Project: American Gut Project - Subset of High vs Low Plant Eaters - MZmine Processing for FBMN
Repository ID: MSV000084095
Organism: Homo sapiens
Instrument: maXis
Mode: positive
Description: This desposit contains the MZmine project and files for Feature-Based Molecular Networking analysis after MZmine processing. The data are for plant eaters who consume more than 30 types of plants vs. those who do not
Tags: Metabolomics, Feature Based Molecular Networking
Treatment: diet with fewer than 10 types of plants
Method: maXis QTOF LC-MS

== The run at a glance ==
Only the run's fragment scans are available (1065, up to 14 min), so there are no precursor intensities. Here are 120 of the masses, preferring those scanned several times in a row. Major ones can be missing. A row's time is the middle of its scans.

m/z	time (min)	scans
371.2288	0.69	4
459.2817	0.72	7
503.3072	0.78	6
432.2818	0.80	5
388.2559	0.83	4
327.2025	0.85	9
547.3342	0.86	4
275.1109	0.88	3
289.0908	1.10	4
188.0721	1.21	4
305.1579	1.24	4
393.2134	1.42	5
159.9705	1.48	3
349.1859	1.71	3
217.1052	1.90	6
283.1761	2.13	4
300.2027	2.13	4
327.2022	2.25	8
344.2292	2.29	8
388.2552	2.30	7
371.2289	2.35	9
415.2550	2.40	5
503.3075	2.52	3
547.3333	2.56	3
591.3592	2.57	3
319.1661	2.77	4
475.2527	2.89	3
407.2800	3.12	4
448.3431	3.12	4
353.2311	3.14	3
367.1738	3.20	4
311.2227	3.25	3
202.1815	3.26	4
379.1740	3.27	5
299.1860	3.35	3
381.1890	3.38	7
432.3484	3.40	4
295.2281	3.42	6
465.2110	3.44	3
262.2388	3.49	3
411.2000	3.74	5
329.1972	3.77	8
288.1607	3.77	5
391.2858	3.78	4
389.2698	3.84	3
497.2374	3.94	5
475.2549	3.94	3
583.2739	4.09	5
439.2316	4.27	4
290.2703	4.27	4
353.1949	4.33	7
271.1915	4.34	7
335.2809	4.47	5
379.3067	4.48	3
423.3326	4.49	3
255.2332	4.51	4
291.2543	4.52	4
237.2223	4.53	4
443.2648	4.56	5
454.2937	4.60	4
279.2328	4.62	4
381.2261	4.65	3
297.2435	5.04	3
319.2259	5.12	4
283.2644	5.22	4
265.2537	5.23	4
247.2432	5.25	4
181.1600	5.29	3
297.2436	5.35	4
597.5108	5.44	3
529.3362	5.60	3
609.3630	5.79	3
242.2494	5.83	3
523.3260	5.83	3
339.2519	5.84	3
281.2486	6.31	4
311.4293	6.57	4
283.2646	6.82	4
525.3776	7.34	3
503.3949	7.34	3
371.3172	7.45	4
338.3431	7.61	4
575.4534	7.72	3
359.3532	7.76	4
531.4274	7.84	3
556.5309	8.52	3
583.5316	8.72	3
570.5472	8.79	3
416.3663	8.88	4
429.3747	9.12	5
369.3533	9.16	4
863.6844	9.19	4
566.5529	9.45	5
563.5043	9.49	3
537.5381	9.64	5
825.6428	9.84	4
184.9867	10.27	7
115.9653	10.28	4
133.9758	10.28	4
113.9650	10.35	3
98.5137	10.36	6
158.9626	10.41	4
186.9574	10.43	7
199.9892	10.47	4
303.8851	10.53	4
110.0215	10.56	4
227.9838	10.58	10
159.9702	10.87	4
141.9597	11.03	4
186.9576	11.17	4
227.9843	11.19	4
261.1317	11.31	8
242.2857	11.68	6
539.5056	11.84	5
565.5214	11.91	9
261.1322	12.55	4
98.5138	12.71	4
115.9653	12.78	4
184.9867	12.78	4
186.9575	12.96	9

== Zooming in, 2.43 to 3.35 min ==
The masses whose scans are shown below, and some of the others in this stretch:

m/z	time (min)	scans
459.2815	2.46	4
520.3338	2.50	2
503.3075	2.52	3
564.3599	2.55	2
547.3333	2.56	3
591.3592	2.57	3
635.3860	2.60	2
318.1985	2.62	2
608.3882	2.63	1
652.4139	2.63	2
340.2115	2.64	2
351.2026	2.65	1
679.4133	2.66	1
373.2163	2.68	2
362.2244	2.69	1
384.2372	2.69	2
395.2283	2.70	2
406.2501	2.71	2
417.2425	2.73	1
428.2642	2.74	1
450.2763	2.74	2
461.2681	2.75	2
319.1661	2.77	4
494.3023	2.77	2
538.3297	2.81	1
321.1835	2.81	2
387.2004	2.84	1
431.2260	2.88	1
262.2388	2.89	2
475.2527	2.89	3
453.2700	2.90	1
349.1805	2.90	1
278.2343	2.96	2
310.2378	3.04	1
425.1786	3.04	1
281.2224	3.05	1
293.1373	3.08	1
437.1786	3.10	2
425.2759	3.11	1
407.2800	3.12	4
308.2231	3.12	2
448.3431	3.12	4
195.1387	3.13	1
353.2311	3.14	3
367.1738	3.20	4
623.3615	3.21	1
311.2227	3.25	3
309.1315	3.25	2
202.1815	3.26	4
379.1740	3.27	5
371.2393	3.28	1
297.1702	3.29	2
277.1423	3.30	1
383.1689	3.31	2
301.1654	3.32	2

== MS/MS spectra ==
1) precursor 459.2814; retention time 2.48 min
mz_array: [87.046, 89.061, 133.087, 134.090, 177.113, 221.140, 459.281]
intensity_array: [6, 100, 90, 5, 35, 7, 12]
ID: decaethylene glycol, OCCOCCOCCOCCOCCOCCOCCOCCOCCOCCO; C20H42O11, [M+H]+. No standard was run. Estimated probability 0.90. Likely class: Organooxygen compounds.
Peak formulas, by exact mass: m/z 459.281 precursor | m/z 221.140 C10H21O5+ (*CCOCCOCCOCCOCCO) | m/z 177.113 C8H17O4+ (*CCOCCOCCOCCO) | m/z 133.087 C6H13O3+ (*CCOCCOCCO) | m/z 89.061 C4H9O2+ (*CCOCCO) | m/z 87.046 C4H7O2+
Structure candidates for C20H42O11 [M+H]+, most likely first: decaethylene glycol, OCCOCCOCCOCCOCCOCCOCCOCCOCCOCCO (0.90) | not listed (0.10)

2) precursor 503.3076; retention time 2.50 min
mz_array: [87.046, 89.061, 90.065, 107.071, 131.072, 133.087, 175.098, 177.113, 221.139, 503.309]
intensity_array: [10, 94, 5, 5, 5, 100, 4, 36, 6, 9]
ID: C22H46O12, seen as [M+H]+. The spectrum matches undecaethylene glycol, OCCOCCOCCOCCOCCOCCOCCOCCOCCOCCOCCO (MSI level 2). No standard was run, so an isomer is possible. Compound class: Organic oxygen compounds / Organooxygen compounds.
Peak formulas, by exact mass: m/z 503.309 precursor | m/z 221.139 C10H21O5+ (*CCOCCOCCOCCOCCO) | m/z 177.113 C8H17O4+ (*CCOCCOCCOCCO) | m/z 175.098 C8H15O4+ | m/z 133.087 C6H13O3+ (*CCOCCOCCO) | m/z 131.072 C6H11O3+ | m/z 107.071 C4H11O3+ (*OCCOCCO) | m/z 89.061 C4H9O2+ (*CCOCCO) | m/z 87.046 C4H7O2+

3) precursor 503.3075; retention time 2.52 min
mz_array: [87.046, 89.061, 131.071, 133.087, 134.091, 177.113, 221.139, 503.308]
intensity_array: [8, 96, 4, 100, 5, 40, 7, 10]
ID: Putatively undecaethylene glycol (C22H46O12, [M+H]+): O(CCOCCO)CCOCCOCCOCCOCCOCCOCCOCCOCCO. Class: Organooxygen compounds.
Peak formulas, by exact mass: m/z 503.308 precursor | m/z 221.139 C10H21O5+ (*CCOCCOCCOCCOCCO) | m/z 177.113 C8H17O4+ (*CCOCCOCCOCCO) | m/z 133.087 C6H13O3+ (*CCOCCOCCO) | m/z 131.071 C6H11O3+ | m/z 89.061 C4H9O2+ (*CCOCCO) | m/z 87.046 C4H7O2+

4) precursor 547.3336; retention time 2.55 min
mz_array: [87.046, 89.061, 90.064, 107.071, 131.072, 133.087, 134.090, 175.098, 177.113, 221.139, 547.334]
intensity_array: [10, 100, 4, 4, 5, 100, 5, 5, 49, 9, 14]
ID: Ion formula C24H51O13+; adduct and structure open. Estimated probability 0.99. Likely class: Organooxygen compounds.
Peak formulas, by exact mass: m/z 547.334 precursor | m/z 177.113 C8H17O4+ | m/z 175.098 C8H15O4+ | m/z 133.087 C6H13O3+ | m/z 131.072 C6H11O3+ | m/z 107.071 C4H11O3+ | m/z 89.061 C4H9O2+ | m/z 87.046 C4H7O2+

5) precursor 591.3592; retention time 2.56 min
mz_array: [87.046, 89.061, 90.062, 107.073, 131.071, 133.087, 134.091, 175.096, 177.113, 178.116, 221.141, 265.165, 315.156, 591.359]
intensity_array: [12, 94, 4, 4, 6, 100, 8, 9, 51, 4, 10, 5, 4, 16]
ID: HO-PEG13-OH, C26H54O14, [M+H]+, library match (level 2). SMILES OCCOCCOCCOCCOCCOCCOCCOCCOCCOCCOCCOCCOCCO.
Peak formulas, by exact mass: m/z 591.359 precursor | m/z 177.113 C8H17O4+ (*CCOCCOCCOCCO) | m/z 133.087 C6H13O3+ (*CCOCCOCCO) | m/z 131.071 C6H11O3+ | m/z 89.061 C4H9O2+ (*CCOCCO)

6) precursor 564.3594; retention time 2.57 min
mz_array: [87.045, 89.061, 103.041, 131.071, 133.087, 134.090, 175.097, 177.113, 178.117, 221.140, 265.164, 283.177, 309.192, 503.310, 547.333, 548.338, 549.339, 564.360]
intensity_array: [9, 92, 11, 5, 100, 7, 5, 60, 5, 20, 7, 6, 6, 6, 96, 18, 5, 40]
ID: dodecaethylene glycol, OCCOCCOCCOCCOCCOCCOCCOCCOCCOCCOCCOCCO; C24H50O13, [M+NH4]+. No standard was run. Estimated probability 0.97. Likely class: Organooxygen compounds.
Peak formulas, by exact mass: m/z 564.360 precursor | m/z 503.310 C22H47O12+ (*OCCOCCOCCOCCOCCOCCOCCOCCOCCOCCOCCO) | m/z 309.192 C14H29O7+ (*CCOCCOCCOCCOCCOCCOCCO) | m/z 283.177 C12H27O7+ (*OCCOCCOCCOCCOCCOCCO) | m/z 221.140 C10H21O5+ (*CCOCCOCCOCCOCCO) | m/z 177.113 C8H17O4+ (*CCOCCOCCOCCO) | m/z 175.097 C8H15O4+ | m/z 133.087 C6H13O3+ (*CCOCCOCCO) | m/z 131.071 C6H11O3+ | m/z 103.041 C4H7O3+ | m/z 89.061 C4H9O2+ (*CCOCCO) | m/z 87.045 C4H7O2+
Structure candidates for C24H50O13 [M+NH4]+, most likely first: dodecaethylene glycol, OCCOCCOCCOCCOCCOCCOCCOCCOCCOCCOCCOCCO (0.97) | not listed (0.03)

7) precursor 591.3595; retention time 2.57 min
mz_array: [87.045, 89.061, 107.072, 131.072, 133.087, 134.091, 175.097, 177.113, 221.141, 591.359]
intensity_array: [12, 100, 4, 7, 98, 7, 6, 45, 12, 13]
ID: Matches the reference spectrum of HO-PEG13-OH. Formula C26H54O14, ion [M+H]+, structure OCCOCCOCCOCCOCCOCCOCCOCCOCCOCCOCCOCCOCCO.
Peak formulas, by exact mass: m/z 591.359 precursor | m/z 221.141 C10H21O5+ (*CCOCCOCCOCCOCCO) | m/z 177.113 C8H17O4+ (*CCOCCOCCOCCO) | m/z 175.097 C8H15O4+ | m/z 133.087 C6H13O3+ (*CCOCCOCCO) | m/z 131.072 C6H11O3+ | m/z 89.061 C4H9O2+ (*CCOCCO) | m/z 87.045 C4H7O2+

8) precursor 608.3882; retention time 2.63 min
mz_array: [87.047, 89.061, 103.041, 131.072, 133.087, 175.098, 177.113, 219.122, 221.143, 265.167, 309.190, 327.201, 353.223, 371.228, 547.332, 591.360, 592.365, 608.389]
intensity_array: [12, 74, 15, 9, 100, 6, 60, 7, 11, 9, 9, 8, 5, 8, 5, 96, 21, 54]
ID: Likely HO-PEG13-OH, OCCOCCOCCOCCOCCOCCOCCOCCOCCOCCOCCOCCOCCO (C26H54O14, [M+NH4]+). Estimated probability 0.86. Likely class: Organooxygen compounds.
Peak formulas, by exact mass: m/z 608.389 precursor | m/z 265.167 C12H25O6+ (*CCOCCOCCOCCOCCOCCO) | m/z 221.143 C13H19NO2+• | m/z 177.113 C8H17O4+ (*CCOCCOCCOCCO) | m/z 175.098 C8H15O4+ | m/z 133.087 C6H13O3+ (*CCOCCOCCO) | m/z 103.041 C4H7O3+ | m/z 89.061 C4H9O2+ (*CCOCCO)
Structure candidates for C26H54O14 [M+NH4]+, most likely first: HO-PEG13-OH, OCCOCCOCCOCCOCCOCCOCCOCCOCCOCCOCCOCCOCCO (0.86) | not listed (0.14)

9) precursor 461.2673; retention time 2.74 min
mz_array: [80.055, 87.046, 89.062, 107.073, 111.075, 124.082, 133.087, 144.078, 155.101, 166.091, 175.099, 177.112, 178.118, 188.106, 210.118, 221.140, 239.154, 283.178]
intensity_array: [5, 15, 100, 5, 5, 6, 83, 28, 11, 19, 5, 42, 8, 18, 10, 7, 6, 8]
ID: Fragments with one fitting formula: 144.078 C5H10N3O2+, 133.087 C6H13O3+.

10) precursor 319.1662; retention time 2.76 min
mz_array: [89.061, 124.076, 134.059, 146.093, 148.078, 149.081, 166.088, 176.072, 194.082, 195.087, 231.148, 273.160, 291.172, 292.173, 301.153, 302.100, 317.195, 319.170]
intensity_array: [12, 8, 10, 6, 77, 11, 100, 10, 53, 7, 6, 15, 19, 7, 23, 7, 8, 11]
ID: Likely formula C17H22N2O4 ([M+H]+, ion C17H23N2O4+). Estimated probability 0.93.
Peak formulas, by exact mass: m/z 319.170 precursor | m/z 291.172 C16H23N2O3+ (CO lost) | m/z 194.082 C10H12NO3+ (C7H11NO lost) | m/z 176.072 C10H10NO2+ (C7H13NO2 lost) | m/z 166.088 C9H12NO2+ (C8H11NO2 lost) | m/z 148.078 C9H10NO+ (C8H13NO3 lost) | m/z 124.076 C7H10NO+ (C10H13NO3 lost)

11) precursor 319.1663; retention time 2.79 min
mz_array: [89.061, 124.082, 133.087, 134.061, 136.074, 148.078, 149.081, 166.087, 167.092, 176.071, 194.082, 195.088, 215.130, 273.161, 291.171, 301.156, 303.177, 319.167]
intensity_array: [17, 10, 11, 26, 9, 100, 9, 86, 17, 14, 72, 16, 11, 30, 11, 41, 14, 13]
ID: Likely formula C17H22N2O4 ([M+H]+, ion C17H23N2O4+). Estimated probability 0.92.
Peak formulas, by exact mass: m/z 319.167 precursor | m/z 215.130 C11H19O4+ (C6H4N2 lost) | m/z 194.082 C10H12NO3+ (C7H11NO lost) | m/z 176.071 C10H10NO2+ (C7H13NO2 lost) | m/z 166.087 C9H12NO2+ (C8H11NO2 lost) | m/z 148.078 C9H10NO+ (C8H13NO3 lost) | m/z 134.061 C8H8NO+ (C9H15NO3 lost)

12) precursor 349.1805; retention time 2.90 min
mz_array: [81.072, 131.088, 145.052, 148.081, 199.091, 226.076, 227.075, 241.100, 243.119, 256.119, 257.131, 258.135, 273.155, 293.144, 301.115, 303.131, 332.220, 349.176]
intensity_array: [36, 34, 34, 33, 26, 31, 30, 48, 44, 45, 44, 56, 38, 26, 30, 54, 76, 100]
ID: Fragments with one fitting formula: 145.052 C7H5N4+.

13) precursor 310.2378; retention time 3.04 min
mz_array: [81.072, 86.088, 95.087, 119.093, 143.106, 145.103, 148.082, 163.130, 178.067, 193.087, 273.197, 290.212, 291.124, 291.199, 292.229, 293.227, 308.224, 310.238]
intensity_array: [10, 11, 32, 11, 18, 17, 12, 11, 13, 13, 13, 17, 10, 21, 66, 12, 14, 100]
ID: Mass differences fit H2O to 292.229. Fragments with one fitting formula: 95.087 C7H11+.

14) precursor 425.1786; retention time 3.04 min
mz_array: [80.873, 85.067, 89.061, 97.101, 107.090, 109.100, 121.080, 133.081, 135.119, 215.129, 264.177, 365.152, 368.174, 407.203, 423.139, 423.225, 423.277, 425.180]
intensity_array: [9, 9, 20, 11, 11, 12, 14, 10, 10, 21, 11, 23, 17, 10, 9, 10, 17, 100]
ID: Tentative composition C19H30NaO9+. This scan alone may not settle the call.

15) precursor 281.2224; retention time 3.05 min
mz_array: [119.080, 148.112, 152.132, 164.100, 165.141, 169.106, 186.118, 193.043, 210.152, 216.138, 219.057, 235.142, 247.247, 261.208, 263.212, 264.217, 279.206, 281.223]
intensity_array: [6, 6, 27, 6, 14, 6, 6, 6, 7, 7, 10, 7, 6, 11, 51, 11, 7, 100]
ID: No annotation.

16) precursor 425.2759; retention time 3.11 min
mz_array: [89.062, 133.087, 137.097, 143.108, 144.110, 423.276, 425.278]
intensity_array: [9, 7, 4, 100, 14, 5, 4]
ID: Fragments with one fitting formula: 143.108 C8H15O2+, 133.087 C6H13O3+. Tentative formulas, best first: C20H41O9+, score 0.18.

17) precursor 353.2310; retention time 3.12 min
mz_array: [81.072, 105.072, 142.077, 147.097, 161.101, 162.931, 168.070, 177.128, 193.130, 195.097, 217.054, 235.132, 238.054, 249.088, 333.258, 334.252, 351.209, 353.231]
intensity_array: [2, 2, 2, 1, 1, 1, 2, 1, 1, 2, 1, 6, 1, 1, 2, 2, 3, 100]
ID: No confident match or formula.

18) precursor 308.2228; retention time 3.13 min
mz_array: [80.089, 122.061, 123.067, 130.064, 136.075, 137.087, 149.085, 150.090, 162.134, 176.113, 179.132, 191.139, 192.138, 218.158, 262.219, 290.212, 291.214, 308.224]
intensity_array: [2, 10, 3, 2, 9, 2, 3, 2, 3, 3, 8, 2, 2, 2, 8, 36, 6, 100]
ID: Mass differences fit H2O to 290.212, CH2O2 to 262.219. Fragments with one fitting formula: 122.061 C7H8NO+.

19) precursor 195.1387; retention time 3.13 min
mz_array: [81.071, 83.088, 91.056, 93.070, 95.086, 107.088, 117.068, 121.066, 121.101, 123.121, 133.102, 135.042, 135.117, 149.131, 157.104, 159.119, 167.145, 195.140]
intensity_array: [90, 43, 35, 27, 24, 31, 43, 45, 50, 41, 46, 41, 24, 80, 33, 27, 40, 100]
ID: Ion formula C12H19O2+; adduct and structure open. May be an in-source fragment.

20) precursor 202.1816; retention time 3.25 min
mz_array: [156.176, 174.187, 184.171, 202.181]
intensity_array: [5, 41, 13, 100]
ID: Likely formula C11H23NO2 ([M+H]+, ion C11H24NO2+). Estimated probability 0.97.
Peak formulas, by exact mass: m/z 202.181 precursor | m/z 184.171 C11H22NO+ (H2O lost) | m/z 174.187 C10H24NO+ (CO lost) | m/z 156.176 C10H22N+ (CH2O2 lost)
Structure candidates for C11H23NO2 [M+H]+, most likely first: CCCCCCCCN(C=O)CCO (in silico) (0.18) | not listed (0.82)

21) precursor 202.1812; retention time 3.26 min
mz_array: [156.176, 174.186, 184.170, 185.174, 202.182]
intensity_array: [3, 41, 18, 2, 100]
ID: Likely formula C11H23NO2 ([M+H]+, ion C11H24NO2+). Estimated probability 0.96.
Peak formulas, by exact mass: m/z 202.182 precursor | m/z 184.170 C11H22NO+ (H2O lost) | m/z 174.186 C10H24NO+ (CO lost) | m/z 156.176 C10H22N+ (CH2O2 lost)
Structure candidates for C11H23NO2 [M+H]+, most likely first: CCCCCCCCN(C=O)CCO (in silico) (0.18) | not listed (0.82)

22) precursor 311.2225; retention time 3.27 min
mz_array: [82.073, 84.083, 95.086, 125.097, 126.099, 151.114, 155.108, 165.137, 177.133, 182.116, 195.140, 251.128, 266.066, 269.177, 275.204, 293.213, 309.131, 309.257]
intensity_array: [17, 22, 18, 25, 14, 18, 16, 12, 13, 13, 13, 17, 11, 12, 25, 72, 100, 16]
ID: Likely formula C18H30O4 ([M+H]+, ion C18H31O4+).

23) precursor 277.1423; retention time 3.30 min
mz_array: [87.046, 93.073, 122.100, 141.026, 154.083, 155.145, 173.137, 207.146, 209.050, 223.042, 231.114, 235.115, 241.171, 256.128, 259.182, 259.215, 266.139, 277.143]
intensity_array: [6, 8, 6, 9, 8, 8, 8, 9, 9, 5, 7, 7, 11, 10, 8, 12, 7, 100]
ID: Ion formula C14H22NaO4+; adduct and structure open. This ion alone may not settle the call.

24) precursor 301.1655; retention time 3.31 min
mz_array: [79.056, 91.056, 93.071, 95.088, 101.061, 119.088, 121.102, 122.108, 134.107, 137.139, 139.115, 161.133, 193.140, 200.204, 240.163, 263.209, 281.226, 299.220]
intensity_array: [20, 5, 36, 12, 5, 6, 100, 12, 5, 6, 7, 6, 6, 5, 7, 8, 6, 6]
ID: Ion formula C15H25O6+; adduct and structure open. Estimated probability 0.97.
Peak formulas, by exact mass: m/z 161.133 C12H17+ (C3H8O6 lost) | m/z 121.102 C9H13+ (C6H12O6 lost) | m/z 101.061 C5H9O2+ | m/z 93.071 C7H9+

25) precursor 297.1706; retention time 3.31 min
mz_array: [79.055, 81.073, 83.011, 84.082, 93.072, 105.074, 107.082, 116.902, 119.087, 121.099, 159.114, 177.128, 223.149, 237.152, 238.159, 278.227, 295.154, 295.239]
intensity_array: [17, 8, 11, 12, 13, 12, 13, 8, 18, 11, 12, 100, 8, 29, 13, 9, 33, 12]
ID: Fragments with one fitting formula: 119.087 C9H11+, 107.082 C3H11N2O2+, 84.082 C5H10N+, 79.055 C6H7+.

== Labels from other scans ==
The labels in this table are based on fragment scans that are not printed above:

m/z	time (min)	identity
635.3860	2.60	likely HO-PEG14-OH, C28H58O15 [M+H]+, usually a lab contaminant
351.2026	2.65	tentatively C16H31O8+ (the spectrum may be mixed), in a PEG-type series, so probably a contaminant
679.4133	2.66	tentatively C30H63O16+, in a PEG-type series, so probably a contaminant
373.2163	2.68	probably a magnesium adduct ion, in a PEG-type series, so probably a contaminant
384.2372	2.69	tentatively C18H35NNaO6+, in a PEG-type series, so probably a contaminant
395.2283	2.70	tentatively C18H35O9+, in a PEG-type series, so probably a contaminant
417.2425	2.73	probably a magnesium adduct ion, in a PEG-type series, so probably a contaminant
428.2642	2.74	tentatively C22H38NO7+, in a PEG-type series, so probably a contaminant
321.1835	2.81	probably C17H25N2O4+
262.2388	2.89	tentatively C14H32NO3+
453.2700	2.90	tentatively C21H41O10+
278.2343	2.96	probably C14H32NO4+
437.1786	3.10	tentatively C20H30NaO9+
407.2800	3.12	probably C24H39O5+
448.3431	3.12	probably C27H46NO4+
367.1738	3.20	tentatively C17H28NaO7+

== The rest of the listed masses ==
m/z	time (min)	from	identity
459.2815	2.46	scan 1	decaethylene glycol, C20H42O11 [M+H]+, usually a lab contaminant
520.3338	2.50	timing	probably [M+NH4]+ of the molecule that gives 503.3075 (putatively undecaethylene glycol), usually a lab contaminant
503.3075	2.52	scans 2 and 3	putatively undecaethylene glycol, C22H46O12 [M+H]+, usually a lab contaminant
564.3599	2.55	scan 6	dodecaethylene glycol, C24H50O13 [M+NH4]+, usually a lab contaminant
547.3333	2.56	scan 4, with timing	probably [M+H]+ of the molecule that gives 564.3599 (dodecaethylene glycol), usually a lab contaminant
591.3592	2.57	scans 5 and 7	putatively HO-PEG13-OH, C26H54O14 [M+H]+, usually a lab contaminant
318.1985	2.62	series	likely an ethoxylated polymer, one of a series 44.026 Da apart in neutral mass
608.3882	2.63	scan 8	likely HO-PEG13-OH, C26H54O14 [M+NH4]+, usually a lab contaminant
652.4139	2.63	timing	probably [M+NH4]+ of the molecule that gives 635.3860 (likely HO-PEG14-OH), usually a lab contaminant
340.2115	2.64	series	likely an ethoxylated polymer, one of a series 44.026 Da apart in neutral mass
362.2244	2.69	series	likely an ethoxylated polymer, one of a series 44.026 Da apart in neutral mass
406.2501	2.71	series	likely an ethoxylated polymer, one of a series 44.026 Da apart in neutral mass
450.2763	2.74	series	likely an ethoxylated polymer, one of a series 44.026 Da apart in neutral mass
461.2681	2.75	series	likely an ethoxylated polymer, one of a series 44.026 Da apart in neutral mass
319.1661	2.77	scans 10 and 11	probably C17H22N2O4 [M+H]+
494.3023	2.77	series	likely an ethoxylated polymer, one of a series 44.026 Da apart in neutral mass
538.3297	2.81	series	likely an ethoxylated polymer, one of a series 44.026 Da apart in neutral mass
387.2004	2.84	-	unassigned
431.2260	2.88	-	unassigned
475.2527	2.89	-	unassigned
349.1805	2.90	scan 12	unassigned
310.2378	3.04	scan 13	unassigned
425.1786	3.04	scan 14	tentatively C19H30NaO9+
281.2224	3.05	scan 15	unassigned
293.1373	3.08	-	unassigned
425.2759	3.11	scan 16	unassigned
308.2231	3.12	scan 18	unassigned
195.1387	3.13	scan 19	probably C12H19O2+
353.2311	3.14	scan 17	unassigned
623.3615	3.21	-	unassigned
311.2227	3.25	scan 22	probably C18H30O4 [M+H]+
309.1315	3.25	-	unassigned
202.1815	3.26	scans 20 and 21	probably C11H23NO2 [M+H]+
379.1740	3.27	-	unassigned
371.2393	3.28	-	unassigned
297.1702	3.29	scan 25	unassigned
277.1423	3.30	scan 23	probably C14H22NaO4+
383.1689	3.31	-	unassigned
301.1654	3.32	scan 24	C15H25O6+

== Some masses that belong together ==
- At 2.52 min, 2 masses probably come from one molecule, putatively undecaethylene glycol (C22H46O12), usually a lab contaminant: 503.3075 [M+H]+ and 520.3338 [M+NH4]+.
- At 2.55 min, 2 masses probably come from one molecule, dodecaethylene glycol (C24H50O13), usually a lab contaminant: 564.3599 [M+NH4]+ and 547.3333 [M+H]+.
- At 2.60 min, 2 masses probably come from one molecule, likely HO-PEG14-OH (C28H58O15), usually a lab contaminant: 635.3860 [M+H]+ and 652.4139 [M+NH4]+.